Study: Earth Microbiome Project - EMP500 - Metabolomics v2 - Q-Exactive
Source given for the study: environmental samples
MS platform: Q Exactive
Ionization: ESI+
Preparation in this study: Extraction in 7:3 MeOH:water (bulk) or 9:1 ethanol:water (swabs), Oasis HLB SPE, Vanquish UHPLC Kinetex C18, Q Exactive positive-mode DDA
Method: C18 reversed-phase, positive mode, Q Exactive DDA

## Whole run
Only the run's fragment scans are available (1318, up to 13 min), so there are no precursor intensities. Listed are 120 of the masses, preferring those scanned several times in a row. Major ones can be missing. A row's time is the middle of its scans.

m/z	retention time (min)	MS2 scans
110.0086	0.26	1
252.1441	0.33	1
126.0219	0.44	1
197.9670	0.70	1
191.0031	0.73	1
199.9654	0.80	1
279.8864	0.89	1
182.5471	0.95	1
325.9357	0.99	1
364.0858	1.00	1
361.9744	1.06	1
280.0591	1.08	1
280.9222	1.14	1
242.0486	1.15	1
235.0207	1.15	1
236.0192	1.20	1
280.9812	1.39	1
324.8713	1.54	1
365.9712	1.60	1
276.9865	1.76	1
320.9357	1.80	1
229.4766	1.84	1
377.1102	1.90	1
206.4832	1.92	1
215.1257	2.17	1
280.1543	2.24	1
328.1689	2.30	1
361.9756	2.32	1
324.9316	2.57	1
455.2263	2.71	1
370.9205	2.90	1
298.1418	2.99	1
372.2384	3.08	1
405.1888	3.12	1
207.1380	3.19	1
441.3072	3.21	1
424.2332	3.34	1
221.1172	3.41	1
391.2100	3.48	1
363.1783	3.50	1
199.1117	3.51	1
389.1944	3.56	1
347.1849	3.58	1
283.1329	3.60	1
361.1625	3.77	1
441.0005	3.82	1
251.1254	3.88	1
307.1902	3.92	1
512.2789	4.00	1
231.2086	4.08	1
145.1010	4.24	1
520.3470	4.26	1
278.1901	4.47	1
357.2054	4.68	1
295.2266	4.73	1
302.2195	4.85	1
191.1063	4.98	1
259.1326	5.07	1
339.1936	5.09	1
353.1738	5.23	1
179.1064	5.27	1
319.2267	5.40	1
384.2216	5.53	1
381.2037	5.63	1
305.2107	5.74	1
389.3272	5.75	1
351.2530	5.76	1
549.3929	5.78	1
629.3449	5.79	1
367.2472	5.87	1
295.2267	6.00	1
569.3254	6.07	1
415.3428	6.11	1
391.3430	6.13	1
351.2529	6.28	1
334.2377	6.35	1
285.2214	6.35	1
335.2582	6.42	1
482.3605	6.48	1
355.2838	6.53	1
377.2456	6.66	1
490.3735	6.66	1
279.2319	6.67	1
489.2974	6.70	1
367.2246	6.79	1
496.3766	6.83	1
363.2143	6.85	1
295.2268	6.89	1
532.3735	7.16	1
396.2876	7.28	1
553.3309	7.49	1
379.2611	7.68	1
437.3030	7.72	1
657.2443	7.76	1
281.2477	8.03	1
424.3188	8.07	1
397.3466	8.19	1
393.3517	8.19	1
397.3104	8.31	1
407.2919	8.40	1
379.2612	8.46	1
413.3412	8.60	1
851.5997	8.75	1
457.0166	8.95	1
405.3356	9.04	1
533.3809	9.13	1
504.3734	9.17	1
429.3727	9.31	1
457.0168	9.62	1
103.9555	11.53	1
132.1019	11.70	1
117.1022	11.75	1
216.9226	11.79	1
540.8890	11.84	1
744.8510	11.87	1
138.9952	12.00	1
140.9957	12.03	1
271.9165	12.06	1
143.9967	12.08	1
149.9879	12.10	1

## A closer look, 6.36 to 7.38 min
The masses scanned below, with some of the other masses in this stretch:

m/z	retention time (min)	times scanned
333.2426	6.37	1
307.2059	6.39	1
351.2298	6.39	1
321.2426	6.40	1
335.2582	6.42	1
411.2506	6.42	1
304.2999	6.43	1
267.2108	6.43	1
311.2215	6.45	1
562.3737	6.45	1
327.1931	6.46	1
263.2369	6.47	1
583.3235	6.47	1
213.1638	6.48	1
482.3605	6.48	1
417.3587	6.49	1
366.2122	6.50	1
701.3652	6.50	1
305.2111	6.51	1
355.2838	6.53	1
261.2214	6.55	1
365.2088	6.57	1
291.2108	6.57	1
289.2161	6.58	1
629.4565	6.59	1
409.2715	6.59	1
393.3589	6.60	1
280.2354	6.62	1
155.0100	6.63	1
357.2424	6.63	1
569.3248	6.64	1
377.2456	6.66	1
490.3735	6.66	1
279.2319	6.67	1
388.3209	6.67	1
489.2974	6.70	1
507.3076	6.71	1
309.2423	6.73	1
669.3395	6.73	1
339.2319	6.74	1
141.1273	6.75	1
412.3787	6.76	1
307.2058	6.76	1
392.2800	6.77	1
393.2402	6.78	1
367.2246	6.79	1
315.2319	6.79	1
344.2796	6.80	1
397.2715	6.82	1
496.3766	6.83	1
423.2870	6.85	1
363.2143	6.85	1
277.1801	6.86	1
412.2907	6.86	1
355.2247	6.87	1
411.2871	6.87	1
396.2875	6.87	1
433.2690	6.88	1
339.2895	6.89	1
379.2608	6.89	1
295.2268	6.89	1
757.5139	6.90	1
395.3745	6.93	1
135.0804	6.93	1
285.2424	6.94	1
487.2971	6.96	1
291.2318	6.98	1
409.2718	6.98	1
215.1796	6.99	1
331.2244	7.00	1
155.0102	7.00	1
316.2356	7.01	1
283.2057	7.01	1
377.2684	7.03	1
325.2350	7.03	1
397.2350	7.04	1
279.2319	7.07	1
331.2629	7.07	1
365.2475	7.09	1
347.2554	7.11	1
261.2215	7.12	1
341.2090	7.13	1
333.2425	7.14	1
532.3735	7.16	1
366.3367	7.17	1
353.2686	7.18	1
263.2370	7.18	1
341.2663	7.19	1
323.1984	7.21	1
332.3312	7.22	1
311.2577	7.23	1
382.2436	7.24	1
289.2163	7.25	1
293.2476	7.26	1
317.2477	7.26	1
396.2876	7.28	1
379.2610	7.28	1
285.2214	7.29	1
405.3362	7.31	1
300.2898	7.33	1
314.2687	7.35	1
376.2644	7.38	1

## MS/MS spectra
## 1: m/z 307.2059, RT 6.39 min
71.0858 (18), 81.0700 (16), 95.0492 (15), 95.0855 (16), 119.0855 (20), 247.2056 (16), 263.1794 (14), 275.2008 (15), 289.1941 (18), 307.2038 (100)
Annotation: Best ion formula, uncertain: C22H27O+.
Peaks: 71.0858: C5H11+; 81.0700: C6H9+; 95.0492: C6H7O+; 95.0855: C7H11+; 119.0855: C9H11+; 263.1794: C20H23+; 289.1941: C22H25+; 307.2038: C22H27O+ (precursor)

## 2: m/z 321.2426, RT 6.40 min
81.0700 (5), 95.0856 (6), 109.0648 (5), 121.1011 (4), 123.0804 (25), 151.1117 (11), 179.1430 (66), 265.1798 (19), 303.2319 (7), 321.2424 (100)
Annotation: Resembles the [M+H]+ spectrum of FA 18:3;O (m/z 295.2268); the precursor differs by +C2H2. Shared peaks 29, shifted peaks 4. That gives C20H32O3 ([M+H]+). Treat the relationship as a lead only.
Peaks: 81.0700: C6H9+; 95.0856: C7H11+; 109.0648: C7H9O+; 121.1011: C9H13+; 123.0804: C8H11O+; 151.1117: C10H15O+; 179.1430: C12H19O+; 303.2319: C20H31O2+; 321.2424: C20H33O3+ (precursor)

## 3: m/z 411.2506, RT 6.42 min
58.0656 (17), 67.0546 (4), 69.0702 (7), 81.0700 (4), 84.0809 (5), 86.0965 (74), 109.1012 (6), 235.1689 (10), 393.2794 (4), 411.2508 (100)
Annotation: Fragments with one fitting formula: 109.1012 C8H13+, 86.0965 C5H12N+, 84.0809 C5H10N+, 81.0700 C6H9+, 69.0702 C5H9+, 67.0546 C5H7+, 58.0656 C3H8N+. No confident formula. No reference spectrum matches.

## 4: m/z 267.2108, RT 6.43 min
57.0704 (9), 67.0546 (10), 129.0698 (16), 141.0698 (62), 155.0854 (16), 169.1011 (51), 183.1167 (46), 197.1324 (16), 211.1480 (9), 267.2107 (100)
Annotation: The ion is C20H27+.
Peaks: 57.0704: C4H9+; 67.0546: C5H7+; 129.0698: C10H9+; 141.0698: C11H9+; 155.0854: C12H11+; 169.1011: C13H13+; 183.1167: C14H15+; 197.1324: C15H17+; 211.1480: C16H19+; 267.2107: C20H27+ (precursor)

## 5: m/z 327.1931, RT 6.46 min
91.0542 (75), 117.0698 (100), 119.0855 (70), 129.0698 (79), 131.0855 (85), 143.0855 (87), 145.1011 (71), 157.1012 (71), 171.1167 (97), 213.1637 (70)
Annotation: The ion is C19H28NaO3+. Another ion of the same compound would help confirm this.
Peaks: 91.0542: C7H7+; 117.0698: C9H9+; 119.0855: C9H11+; 129.0698: C10H9+; 131.0855: C10H11+; 143.0855: C11H11+; 145.1011: C11H13+; 157.1012: C12H13+; 171.1167: C13H15+; 213.1637: C16H21+

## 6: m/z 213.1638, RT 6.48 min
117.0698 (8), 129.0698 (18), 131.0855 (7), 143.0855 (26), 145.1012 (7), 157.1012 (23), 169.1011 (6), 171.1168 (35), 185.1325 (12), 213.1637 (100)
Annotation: The ion is C16H21+.
Peaks: 117.0698: C9H9+; 129.0698: C10H9+; 131.0855: C10H11+; 143.0855: C11H11+; 145.1012: C11H13+; 157.1012: C12H13+; 169.1011: C13H13+; 171.1168: C13H15+; 185.1325: C14H17+; 213.1637: C16H21+ (precursor)

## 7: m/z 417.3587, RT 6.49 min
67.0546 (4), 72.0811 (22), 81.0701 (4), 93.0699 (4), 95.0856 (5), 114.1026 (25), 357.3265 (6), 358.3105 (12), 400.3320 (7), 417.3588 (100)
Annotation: Likely formula C25H44N4O ([M+H]+, ion C25H45N4O+).
Peaks: 67.0546: C5H7+; 72.0811: C4H10N+; 81.0701: C6H9+; 93.0699: C7H9+; 95.0856: C7H11+; 114.1026: C5H12N3+; 357.3265: C24H41N2+; 358.3105: C24H40NO+; 400.3320: C25H42N3O+; 417.3588: C25H45N4O+ (precursor)

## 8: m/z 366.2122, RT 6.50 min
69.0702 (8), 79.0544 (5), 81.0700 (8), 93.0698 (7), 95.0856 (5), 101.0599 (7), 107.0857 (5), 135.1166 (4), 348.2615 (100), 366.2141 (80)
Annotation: Fragments with one fitting formula: 101.0599 C5H9O2+, 95.0856 C7H11+, 93.0698 C7H9+, 81.0700 C6H9+, 69.0702 C5H9+. No confident formula. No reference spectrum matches.

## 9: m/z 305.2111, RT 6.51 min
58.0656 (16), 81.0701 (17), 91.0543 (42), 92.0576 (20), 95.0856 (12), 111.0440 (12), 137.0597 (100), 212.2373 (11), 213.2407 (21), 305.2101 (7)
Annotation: The ion is C19H29O3+.
Peaks: 81.0701: C6H9+; 91.0543: C7H7+; 95.0856: C7H11+; 111.0440: C6H7O2+; 137.0597: C8H9O2+; 305.2101: C19H29O3+ (precursor)

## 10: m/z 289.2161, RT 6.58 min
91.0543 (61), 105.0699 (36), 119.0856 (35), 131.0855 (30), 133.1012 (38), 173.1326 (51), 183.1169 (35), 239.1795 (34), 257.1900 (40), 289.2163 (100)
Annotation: The ion is C19H29O2+.
Peaks: 91.0543: C7H7+; 105.0699: C8H9+; 119.0856: C9H11+; 131.0855: C10H11+; 133.1012: C10H13+; 173.1326: C13H17+; 239.1795: C18H23+; 257.1900: C18H25O+; 289.2163: C19H29O2+ (precursor)

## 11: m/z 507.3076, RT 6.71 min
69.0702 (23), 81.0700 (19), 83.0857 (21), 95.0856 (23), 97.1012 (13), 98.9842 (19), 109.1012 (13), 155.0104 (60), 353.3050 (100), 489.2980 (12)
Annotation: Best ion formula, uncertain: C30H44NaO5+. Another ion of the same compound would help confirm this.
Peaks: 69.0702: C5H9+; 81.0700: C6H9+; 83.0857: C6H11+; 95.0856: C7H11+; 97.1012: C7H13+; 109.1012: C8H13+; 353.3050: C22H41O3+; 489.2980: C30H42NaO4+

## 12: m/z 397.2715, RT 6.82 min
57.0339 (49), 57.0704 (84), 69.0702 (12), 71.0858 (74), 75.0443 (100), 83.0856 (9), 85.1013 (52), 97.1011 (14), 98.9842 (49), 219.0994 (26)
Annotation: Tentatively the lipid LPA O-16:0 (C19H41O6P, [M+H]+).
Peaks: 57.0339: C3H5O+; 57.0704: C4H9+; 69.0702: C5H9+; 71.0858: C5H11+; 75.0443: C3H7O2+; 83.0856: C6H11+; 85.1013: C6H13+; 97.1011: C7H13+; 98.9842: H4O4P+

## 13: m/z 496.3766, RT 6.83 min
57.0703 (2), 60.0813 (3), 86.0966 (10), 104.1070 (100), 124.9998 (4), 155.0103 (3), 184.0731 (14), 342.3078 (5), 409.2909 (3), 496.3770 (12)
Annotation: Likely the lipid LPC O-17:0 (C25H54NO6P, [M+H]+).
Peaks: 86.0966: C5H12N+; 104.1070: C5H14NO+; 184.0731: C5H15NO4P+; 496.3770: C25H55NO6P+ (precursor)

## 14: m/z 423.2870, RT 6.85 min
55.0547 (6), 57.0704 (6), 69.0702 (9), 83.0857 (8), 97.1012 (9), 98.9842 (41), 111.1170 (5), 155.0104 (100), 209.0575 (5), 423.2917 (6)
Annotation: Tentatively the lipid LPA O-18:1 (C21H43O6P, [M+H]+).
Peaks: 55.0547: C4H7+; 57.0704: C4H9+; 69.0702: C5H9+; 83.0857: C6H11+; 97.1012: C7H13+; 98.9842: H4O4P+; 111.1170: C8H15+; 155.0104: C3H8O5P+; 209.0575: C7H14O5P+; 423.2917: C21H44O6P+ (precursor)

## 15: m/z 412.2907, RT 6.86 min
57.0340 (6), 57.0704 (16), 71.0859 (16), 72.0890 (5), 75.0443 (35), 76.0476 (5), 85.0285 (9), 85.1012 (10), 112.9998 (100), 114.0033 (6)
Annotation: [M+H]+ of C20H43O6P; a weak lead is mlpa(O-16:0), CCCCCCCCCCCCCCCCOCC(O)COP(=O)(O)OC or something close to it. What was isolated is the M+1 isotope of that ion.

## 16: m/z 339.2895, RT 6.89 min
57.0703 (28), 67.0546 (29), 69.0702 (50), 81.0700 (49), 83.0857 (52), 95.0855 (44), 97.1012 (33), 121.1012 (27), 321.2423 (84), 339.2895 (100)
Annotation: The ion is C21H39O3+.
Peaks: 57.0703: C4H9+; 67.0546: C5H7+; 69.0702: C5H9+; 81.0700: C6H9+; 83.0857: C6H11+; 95.0855: C7H11+; 97.1012: C7H13+; 121.1012: C9H13+; 339.2895: C21H39O3+ (precursor)

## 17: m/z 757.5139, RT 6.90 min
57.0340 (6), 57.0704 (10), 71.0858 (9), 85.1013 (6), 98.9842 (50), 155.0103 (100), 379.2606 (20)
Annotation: Fragments with one fitting formula: 85.1013 C6H13+, 71.0858 C5H11+, 57.0704 C4H9+, 57.0340 C3H5O+. Ranked ion formulas (unconfirmed): C43H75NaO7P+, score 0.16; C40H74N2O9P+, score 0.11; C45H74O7P+, score 0.11. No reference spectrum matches.

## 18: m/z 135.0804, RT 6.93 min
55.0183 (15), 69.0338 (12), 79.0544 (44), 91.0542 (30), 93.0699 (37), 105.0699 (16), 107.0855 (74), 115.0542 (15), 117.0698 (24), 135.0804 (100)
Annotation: The ion is C9H11O+.
Peaks: 55.0183: C3H3O+; 69.0338: C4H5O+; 79.0544: C6H7+; 91.0542: C7H7+; 93.0699: C7H9+; 105.0699: C8H9+; 107.0855: C8H11+; 117.0698: C9H9+; 135.0804: C9H11O+ (precursor)

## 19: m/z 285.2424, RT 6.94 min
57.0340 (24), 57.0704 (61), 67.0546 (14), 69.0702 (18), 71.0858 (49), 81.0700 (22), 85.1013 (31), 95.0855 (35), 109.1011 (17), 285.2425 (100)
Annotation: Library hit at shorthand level: MG 14:0 | C17H34O4 | [M+H-H2O]+.
Peaks: 57.0340: C3H5O+; 57.0704: C4H9+; 67.0546: C5H7+; 69.0702: C5H9+; 71.0858: C5H11+; 81.0700: C6H9+; 85.1013: C6H13+; 95.0855: C7H11+; 109.1011: C8H13+; 285.2425: C17H33O3+ (precursor)

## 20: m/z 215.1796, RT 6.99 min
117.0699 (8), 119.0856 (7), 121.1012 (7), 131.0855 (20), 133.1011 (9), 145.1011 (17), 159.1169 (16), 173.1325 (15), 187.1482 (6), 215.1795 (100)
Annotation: The ion is C16H23+.
Peaks: 117.0699: C9H9+; 119.0856: C9H11+; 121.1012: C9H13+; 131.0855: C10H11+; 133.1011: C10H13+; 145.1011: C11H13+; 159.1169: C12H15+; 173.1325: C13H17+; 187.1482: C14H19+; 215.1795: C16H23+ (precursor)

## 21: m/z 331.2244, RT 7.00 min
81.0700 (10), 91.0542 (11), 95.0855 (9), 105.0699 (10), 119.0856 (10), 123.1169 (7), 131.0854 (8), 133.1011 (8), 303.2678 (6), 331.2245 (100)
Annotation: Best ion formula, uncertain: C19H32NaO3+.
Peaks: 81.0700: C6H9+; 91.0542: C7H7+; 95.0855: C7H11+; 105.0699: C8H9+; 119.0856: C9H11+; 123.1169: C9H15+; 131.0854: C10H11+; 133.1011: C10H13+; 331.2245: C19H32NaO3+ (precursor)

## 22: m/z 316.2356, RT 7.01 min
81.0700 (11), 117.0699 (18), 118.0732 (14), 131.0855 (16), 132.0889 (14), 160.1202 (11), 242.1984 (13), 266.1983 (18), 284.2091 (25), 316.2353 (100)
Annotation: The ion is C21H31O2+. What was isolated is the M+1 isotope of that ion.

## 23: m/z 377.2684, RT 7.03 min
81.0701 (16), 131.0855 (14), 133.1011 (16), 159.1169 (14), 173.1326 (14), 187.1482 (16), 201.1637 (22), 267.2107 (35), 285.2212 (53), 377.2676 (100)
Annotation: The ion is C23H37O4+.
Peaks: 81.0701: C6H9+; 131.0855: C10H11+; 133.1011: C10H13+; 159.1169: C12H15+; 173.1326: C13H17+; 187.1482: C14H19+; 201.1637: C15H21+; 267.2107: C20H27+; 285.2212: C20H29O+; 377.2676: C23H37O4+ (precursor)

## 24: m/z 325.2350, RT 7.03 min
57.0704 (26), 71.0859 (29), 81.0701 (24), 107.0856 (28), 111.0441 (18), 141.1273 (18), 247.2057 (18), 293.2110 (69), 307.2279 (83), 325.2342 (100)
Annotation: Fragments with one fitting formula: 141.1273 C9H17O+, 111.0441 C6H7O2+, 107.0856 C8H11+, 81.0701 C6H9+, 71.0859 C5H11+, 57.0704 C4H9+. No confident formula. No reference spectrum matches.

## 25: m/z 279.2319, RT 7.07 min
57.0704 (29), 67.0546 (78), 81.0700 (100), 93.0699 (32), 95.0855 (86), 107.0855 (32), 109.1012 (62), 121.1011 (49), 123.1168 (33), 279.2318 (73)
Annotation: The ion is C18H31O2+.
Peaks: 57.0704: C4H9+; 67.0546: C5H7+; 81.0700: C6H9+; 93.0699: C7H9+; 95.0855: C7H11+; 107.0855: C8H11+; 109.1012: C8H13+; 121.1011: C9H13+; 123.1168: C9H15+; 279.2318: C18H31O2+ (precursor)

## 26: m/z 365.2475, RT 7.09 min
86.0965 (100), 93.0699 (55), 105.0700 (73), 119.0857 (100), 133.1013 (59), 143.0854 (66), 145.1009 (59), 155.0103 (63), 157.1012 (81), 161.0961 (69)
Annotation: Fragments with one fitting formula: 157.1012 C12H13+, 145.1009 C11H13+, 143.0854 C11H11+, 133.1013 C10H13+, 119.0857 C9H11+, 105.0700 C8H9+, 93.0699 C7H9+, 86.0965 C5H12N+. No confident formula. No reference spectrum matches.

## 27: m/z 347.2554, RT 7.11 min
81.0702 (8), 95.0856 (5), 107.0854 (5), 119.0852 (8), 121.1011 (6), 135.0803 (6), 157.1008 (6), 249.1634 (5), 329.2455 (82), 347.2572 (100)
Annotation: Best ion formula, uncertain: C22H35O3+.

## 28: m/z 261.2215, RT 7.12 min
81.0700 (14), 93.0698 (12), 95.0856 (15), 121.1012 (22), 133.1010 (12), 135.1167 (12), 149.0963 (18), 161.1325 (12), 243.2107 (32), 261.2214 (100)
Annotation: The ion is C18H29O+.
Peaks: 81.0700: C6H9+; 93.0698: C7H9+; 95.0856: C7H11+; 121.1012: C9H13+; 133.1010: C10H13+; 135.1167: C10H15+; 149.0963: C10H13O+; 161.1325: C12H17+; 243.2107: C18H27+; 261.2214: C18H29O+ (precursor)

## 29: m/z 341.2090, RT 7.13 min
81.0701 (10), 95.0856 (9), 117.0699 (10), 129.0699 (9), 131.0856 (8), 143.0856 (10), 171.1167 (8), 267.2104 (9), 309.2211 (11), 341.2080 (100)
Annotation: The ion is C20H30NaO3+. Another ion of the same compound would help confirm this.
Peaks: 81.0701: C6H9+; 95.0856: C7H11+; 117.0699: C9H9+; 129.0699: C10H9+; 131.0856: C10H11+; 143.0856: C11H11+; 171.1167: C13H15+; 267.2104: C20H27+; 341.2080: C20H30NaO3+ (precursor)

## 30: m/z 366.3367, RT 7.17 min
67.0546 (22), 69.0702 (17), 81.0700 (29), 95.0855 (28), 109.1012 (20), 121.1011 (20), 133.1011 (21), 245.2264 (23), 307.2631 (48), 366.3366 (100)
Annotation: Tentatively the lipid FA 18:2 ester of choline (C23H44NO2, [M]+).
Peaks: 67.0546: C5H7+; 69.0702: C5H9+; 81.0700: C6H9+; 95.0855: C7H11+; 109.1012: C8H13+; 121.1011: C9H13+; 133.1011: C10H13+; 307.2631: C20H35O2+; 366.3366: C23H44NO2+ (precursor)

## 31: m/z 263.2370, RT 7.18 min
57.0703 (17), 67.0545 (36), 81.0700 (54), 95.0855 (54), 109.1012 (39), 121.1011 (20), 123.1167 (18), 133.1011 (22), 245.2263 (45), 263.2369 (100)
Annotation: The ion is C18H31O+. Class: Fatty Acyls.
Peaks: 57.0703: C4H9+; 67.0545: C5H7+; 81.0700: C6H9+; 95.0855: C7H11+; 109.1012: C8H13+; 121.1011: C9H13+; 123.1167: C9H15+; 133.1011: C10H13+; 245.2263: C18H29+; 263.2369: C18H31O+ (precursor)

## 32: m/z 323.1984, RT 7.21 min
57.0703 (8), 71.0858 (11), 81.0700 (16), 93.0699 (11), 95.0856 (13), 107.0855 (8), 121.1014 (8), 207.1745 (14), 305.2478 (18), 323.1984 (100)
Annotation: Best ion formula, uncertain: C20H28NaO2+.
Peaks: 57.0703: C4H9+; 71.0858: C5H11+; 81.0700: C6H9+; 93.0699: C7H9+; 95.0856: C7H11+; 107.0855: C8H11+; 121.1014: C9H13+; 207.1745: C14H23O+; 323.1984: C20H28NaO2+ (precursor)

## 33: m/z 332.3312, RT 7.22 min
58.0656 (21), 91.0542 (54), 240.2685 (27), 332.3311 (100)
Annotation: [M]+ of C23H42N: Benzyl-dimethyl-tetradecylammonium, CCCCCCCCCCCCCC[N+](C)(C)Cc1ccccc1, or an isomer much like it. Class: Benzene and substituted derivatives.
Peaks: 58.0656: C3H8N+; 91.0542: C7H7+; 240.2685: C16H34N+; 332.3311: C23H42N+ (precursor)

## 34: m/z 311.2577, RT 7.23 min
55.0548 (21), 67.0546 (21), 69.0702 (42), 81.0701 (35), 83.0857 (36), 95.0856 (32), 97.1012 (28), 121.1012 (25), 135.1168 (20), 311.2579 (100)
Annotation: The ion is C19H35O3+.
Peaks: 55.0548: C4H7+; 67.0546: C5H7+; 69.0702: C5H9+; 81.0701: C6H9+; 83.0857: C6H11+; 95.0856: C7H11+; 97.1012: C7H13+; 121.1012: C9H13+; 135.1168: C10H15+; 311.2579: C19H35O3+ (precursor)

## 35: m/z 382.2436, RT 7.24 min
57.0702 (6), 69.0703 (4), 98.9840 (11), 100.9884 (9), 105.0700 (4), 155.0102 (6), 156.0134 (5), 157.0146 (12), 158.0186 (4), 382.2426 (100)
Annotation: Fragments with one fitting formula: 105.0700 C8H9+, 69.0703 C5H9+, 57.0702 C4H9+. No confident formula. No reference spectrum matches.

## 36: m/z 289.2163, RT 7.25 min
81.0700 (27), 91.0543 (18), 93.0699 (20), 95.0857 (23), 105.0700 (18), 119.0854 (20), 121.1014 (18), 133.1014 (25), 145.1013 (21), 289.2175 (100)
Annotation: The ion is C19H29O2+.
Peaks: 81.0700: C6H9+; 91.0543: C7H7+; 93.0699: C7H9+; 95.0857: C7H11+; 105.0700: C8H9+; 119.0854: C9H11+; 121.1014: C9H13+; 133.1014: C10H13+; 145.1013: C11H13+; 289.2175: C19H29O2+ (precursor)

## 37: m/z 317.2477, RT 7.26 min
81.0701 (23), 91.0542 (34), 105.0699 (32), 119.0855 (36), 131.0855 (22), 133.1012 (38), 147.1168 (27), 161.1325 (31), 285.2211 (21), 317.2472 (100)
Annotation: The ion is C21H33O2+.
Peaks: 81.0701: C6H9+; 91.0542: C7H7+; 105.0699: C8H9+; 119.0855: C9H11+; 131.0855: C10H11+; 133.1012: C10H13+; 147.1168: C11H15+; 161.1325: C12H17+; 285.2211: C20H29O+; 317.2472: C21H33O2+ (precursor)

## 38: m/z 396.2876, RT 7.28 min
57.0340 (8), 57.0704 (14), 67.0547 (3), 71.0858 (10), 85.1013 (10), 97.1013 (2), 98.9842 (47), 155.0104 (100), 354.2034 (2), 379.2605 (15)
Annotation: The ion is C19H43NO5P+.
Structure candidates for C19H39O5P [M+NH4]+, most likely first: CCCCCCCCCCCCCCCCOCC1COP(=O)(O)O1, p=18%; something else, p=82%
Peaks: 57.0340: C3H5O+; 57.0704: C4H9+; 71.0858: C5H11+; 85.1013: C6H13+; 98.9842: H4O4P+; 155.0104: C3H8O5P+; 379.2605: C19H40O5P+

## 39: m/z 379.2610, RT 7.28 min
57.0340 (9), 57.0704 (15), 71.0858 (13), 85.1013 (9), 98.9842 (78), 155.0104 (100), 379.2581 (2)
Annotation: Likely formula C19H39O5P ([M+H]+, ion C19H40O5P+).
Peaks: 57.0340: C3H5O+; 57.0704: C4H9+; 71.0858: C5H11+; 85.1013: C6H13+; 98.9842: H4O4P+; 155.0104: C3H8O5P+; 379.2581: C19H40O5P+ (precursor)

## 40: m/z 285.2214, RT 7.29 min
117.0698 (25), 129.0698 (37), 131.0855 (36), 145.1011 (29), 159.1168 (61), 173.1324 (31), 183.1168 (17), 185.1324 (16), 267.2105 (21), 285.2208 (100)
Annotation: The ion is C20H29O+.
Peaks: 117.0698: C9H9+; 129.0698: C10H9+; 131.0855: C10H11+; 145.1011: C11H13+; 159.1168: C12H15+; 173.1324: C13H17+; 183.1168: C14H15+; 185.1324: C14H17+; 267.2105: C20H27+; 285.2208: C20H29O+ (precursor)

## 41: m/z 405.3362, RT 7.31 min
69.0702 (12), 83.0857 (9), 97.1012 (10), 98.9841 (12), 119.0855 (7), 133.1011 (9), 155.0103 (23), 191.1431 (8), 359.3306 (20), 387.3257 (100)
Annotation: The ion is C26H45O3+.
Peaks: 69.0702: C5H9+; 83.0857: C6H11+; 97.1012: C7H13+; 119.0855: C9H11+; 133.1011: C10H13+; 191.1431: C13H19O+; 359.3306: C25H43O+; 387.3257: C26H43O2+

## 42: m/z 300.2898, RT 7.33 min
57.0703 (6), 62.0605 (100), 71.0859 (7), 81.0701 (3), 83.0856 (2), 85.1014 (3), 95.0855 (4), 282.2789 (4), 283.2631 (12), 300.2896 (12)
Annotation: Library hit: Palmitoylethanolamide; C18H37NO2; [M+H]+; CCCCCCCCCCCCCCCC(=O)NCCO. In shorthand, NAE 16:0. Chain isomers are possible.
Peaks: 57.0703: C4H9+; 62.0605: C2H8NO+; 71.0859: C5H11+; 81.0701: C6H9+; 83.0856: C6H11+; 85.1014: C6H13+; 95.0855: C7H11+; 282.2789: C18H36NO+; 283.2631: C18H35O2+; 300.2896: C18H38NO2+ (precursor)

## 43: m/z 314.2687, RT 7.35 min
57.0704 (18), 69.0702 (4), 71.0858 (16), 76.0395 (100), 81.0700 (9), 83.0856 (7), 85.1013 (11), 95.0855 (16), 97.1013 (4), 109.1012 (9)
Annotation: [M+H]+ of N-palmitoylglycine (C18H35NO3); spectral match. CCCCCCCCCCCCCCCC(=O)NCC(=O)O The spectrum does not place double bonds or branches.
Peaks: 57.0704: C4H9+; 69.0702: C5H9+; 71.0858: C5H11+; 76.0395: C2H6NO2+; 81.0700: C6H9+; 83.0856: C6H11+; 85.1013: C6H13+; 95.0855: C7H11+; 97.1013: C7H13+; 109.1012: C8H13+

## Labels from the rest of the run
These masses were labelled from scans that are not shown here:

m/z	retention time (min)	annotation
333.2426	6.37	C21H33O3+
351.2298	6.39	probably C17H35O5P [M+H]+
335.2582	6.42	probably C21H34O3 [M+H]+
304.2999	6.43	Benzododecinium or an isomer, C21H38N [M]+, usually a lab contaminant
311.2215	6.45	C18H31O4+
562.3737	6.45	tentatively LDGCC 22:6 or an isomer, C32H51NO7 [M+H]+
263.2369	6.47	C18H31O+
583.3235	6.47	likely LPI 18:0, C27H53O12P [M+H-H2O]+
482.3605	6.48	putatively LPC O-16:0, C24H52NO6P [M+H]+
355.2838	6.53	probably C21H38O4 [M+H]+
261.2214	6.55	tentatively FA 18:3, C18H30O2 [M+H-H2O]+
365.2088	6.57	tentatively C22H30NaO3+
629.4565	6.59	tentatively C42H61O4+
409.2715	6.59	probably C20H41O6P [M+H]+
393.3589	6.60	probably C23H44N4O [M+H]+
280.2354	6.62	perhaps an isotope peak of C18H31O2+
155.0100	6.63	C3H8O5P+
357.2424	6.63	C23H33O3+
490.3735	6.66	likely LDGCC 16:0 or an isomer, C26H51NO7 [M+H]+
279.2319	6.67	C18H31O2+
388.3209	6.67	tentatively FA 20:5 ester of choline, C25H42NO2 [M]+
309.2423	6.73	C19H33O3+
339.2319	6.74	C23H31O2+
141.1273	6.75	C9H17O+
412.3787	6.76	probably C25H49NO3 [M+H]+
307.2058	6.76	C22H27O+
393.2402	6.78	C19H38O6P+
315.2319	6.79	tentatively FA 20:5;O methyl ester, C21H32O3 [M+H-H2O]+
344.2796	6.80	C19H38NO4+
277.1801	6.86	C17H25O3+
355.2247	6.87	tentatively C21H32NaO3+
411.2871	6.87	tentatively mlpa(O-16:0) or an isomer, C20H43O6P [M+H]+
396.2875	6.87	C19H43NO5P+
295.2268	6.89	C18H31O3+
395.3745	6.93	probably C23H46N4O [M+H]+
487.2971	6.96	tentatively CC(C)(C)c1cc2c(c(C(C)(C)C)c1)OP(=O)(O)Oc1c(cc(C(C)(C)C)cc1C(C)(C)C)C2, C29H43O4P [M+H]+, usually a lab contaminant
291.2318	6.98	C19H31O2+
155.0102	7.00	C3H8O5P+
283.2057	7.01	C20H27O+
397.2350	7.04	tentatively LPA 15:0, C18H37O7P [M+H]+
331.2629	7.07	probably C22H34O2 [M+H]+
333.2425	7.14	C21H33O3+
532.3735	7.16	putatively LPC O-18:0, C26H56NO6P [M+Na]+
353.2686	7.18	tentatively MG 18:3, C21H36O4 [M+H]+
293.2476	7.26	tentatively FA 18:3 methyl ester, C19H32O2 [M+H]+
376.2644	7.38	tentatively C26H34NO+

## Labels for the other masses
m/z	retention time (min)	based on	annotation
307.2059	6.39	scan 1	tentatively C22H27O+
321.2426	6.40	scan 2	probably C20H32O3 [M+H]+
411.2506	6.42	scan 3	unassigned
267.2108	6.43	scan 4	C20H27+
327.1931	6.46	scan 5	probably C19H28NaO3+
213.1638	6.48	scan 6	C16H21+
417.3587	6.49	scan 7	probably C25H44N4O [M+H]+
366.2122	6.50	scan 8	unassigned
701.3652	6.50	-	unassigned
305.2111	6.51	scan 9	C19H29O3+
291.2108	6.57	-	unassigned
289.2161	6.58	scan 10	C19H29O2+
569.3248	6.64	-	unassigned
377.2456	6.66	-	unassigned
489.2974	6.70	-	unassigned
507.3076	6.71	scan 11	tentatively C30H44NaO5+
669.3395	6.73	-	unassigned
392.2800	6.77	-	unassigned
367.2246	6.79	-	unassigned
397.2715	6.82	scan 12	tentatively LPA O-16:0, C19H41O6P [M+H]+
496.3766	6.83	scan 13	likely LPC O-17:0, C25H54NO6P [M+H]+
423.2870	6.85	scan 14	tentatively LPA O-18:1, C21H43O6P [M+H]+
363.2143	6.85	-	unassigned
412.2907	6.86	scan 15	perhaps an isotope peak of C20H44O6P+
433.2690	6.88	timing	probably [M+Na]+ of the molecule that gives 411.2871 (tentatively mlpa(O-16:0) or an isomer)
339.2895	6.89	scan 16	C21H39O3+
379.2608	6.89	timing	probably [M+H-H2O]+ of the molecule that gives 397.2715 (tentatively LPA O-16:0)
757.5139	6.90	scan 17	unassigned
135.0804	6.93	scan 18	C9H11O+
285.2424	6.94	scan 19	putatively MG 14:0, C17H34O4 [M+H-H2O]+
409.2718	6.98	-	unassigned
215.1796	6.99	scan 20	C16H23+
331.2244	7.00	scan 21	tentatively C19H32NaO3+
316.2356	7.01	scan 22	perhaps an isotope peak of C21H31O2+
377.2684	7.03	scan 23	C23H37O4+
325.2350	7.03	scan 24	unassigned
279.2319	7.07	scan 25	C18H31O2+
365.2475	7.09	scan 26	unassigned
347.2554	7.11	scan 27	tentatively C22H35O3+
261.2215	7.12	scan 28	C18H29O+
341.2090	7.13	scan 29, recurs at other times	probably C20H30NaO3+ (perhaps background, or a peak's tail)
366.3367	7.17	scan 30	tentatively FA 18:2 ester of choline, C23H44NO2 [M]+
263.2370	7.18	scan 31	C18H31O+
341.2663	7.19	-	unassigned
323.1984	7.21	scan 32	tentatively C20H28NaO2+
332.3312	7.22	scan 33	Benzyl-dimethyl-tetradecylammonium or an isomer, C23H42N [M]+, usually a lab contaminant
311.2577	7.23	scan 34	C19H35O3+
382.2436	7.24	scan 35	unassigned
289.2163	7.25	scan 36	C19H29O2+
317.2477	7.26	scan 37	C21H33O2+
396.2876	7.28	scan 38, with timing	probably [M+NH4]+ of the molecule that gives 379.2610 (C19H39O5P)
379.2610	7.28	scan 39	probably C19H39O5P [M+H]+
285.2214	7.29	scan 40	C20H29O+
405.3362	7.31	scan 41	C26H45O3+
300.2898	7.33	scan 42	putatively Palmitoylethanolamide or an isomer, C18H37NO2 [M+H]+
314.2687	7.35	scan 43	putatively N-palmitoylglycine or an isomer, C18H35NO3 [M+H]+

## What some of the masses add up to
- At 6.82 min, 2 masses probably come from one molecule, tentatively LPA O-16:0 (C19H41O6P): 397.2715 [M+H]+ and 379.2608 [M+H-H2O]+.
- At 6.87 min, 2 masses probably come from one molecule, tentatively mlpa(O-16:0) or an isomer (C20H43O6P): 411.2871 [M+H]+ and 433.2690 [M+Na]+.
- At 7.28 min, 2 masses probably come from one molecule, C19H39O5P: 379.2610 [M+H]+ and 396.2876 [M+NH4]+.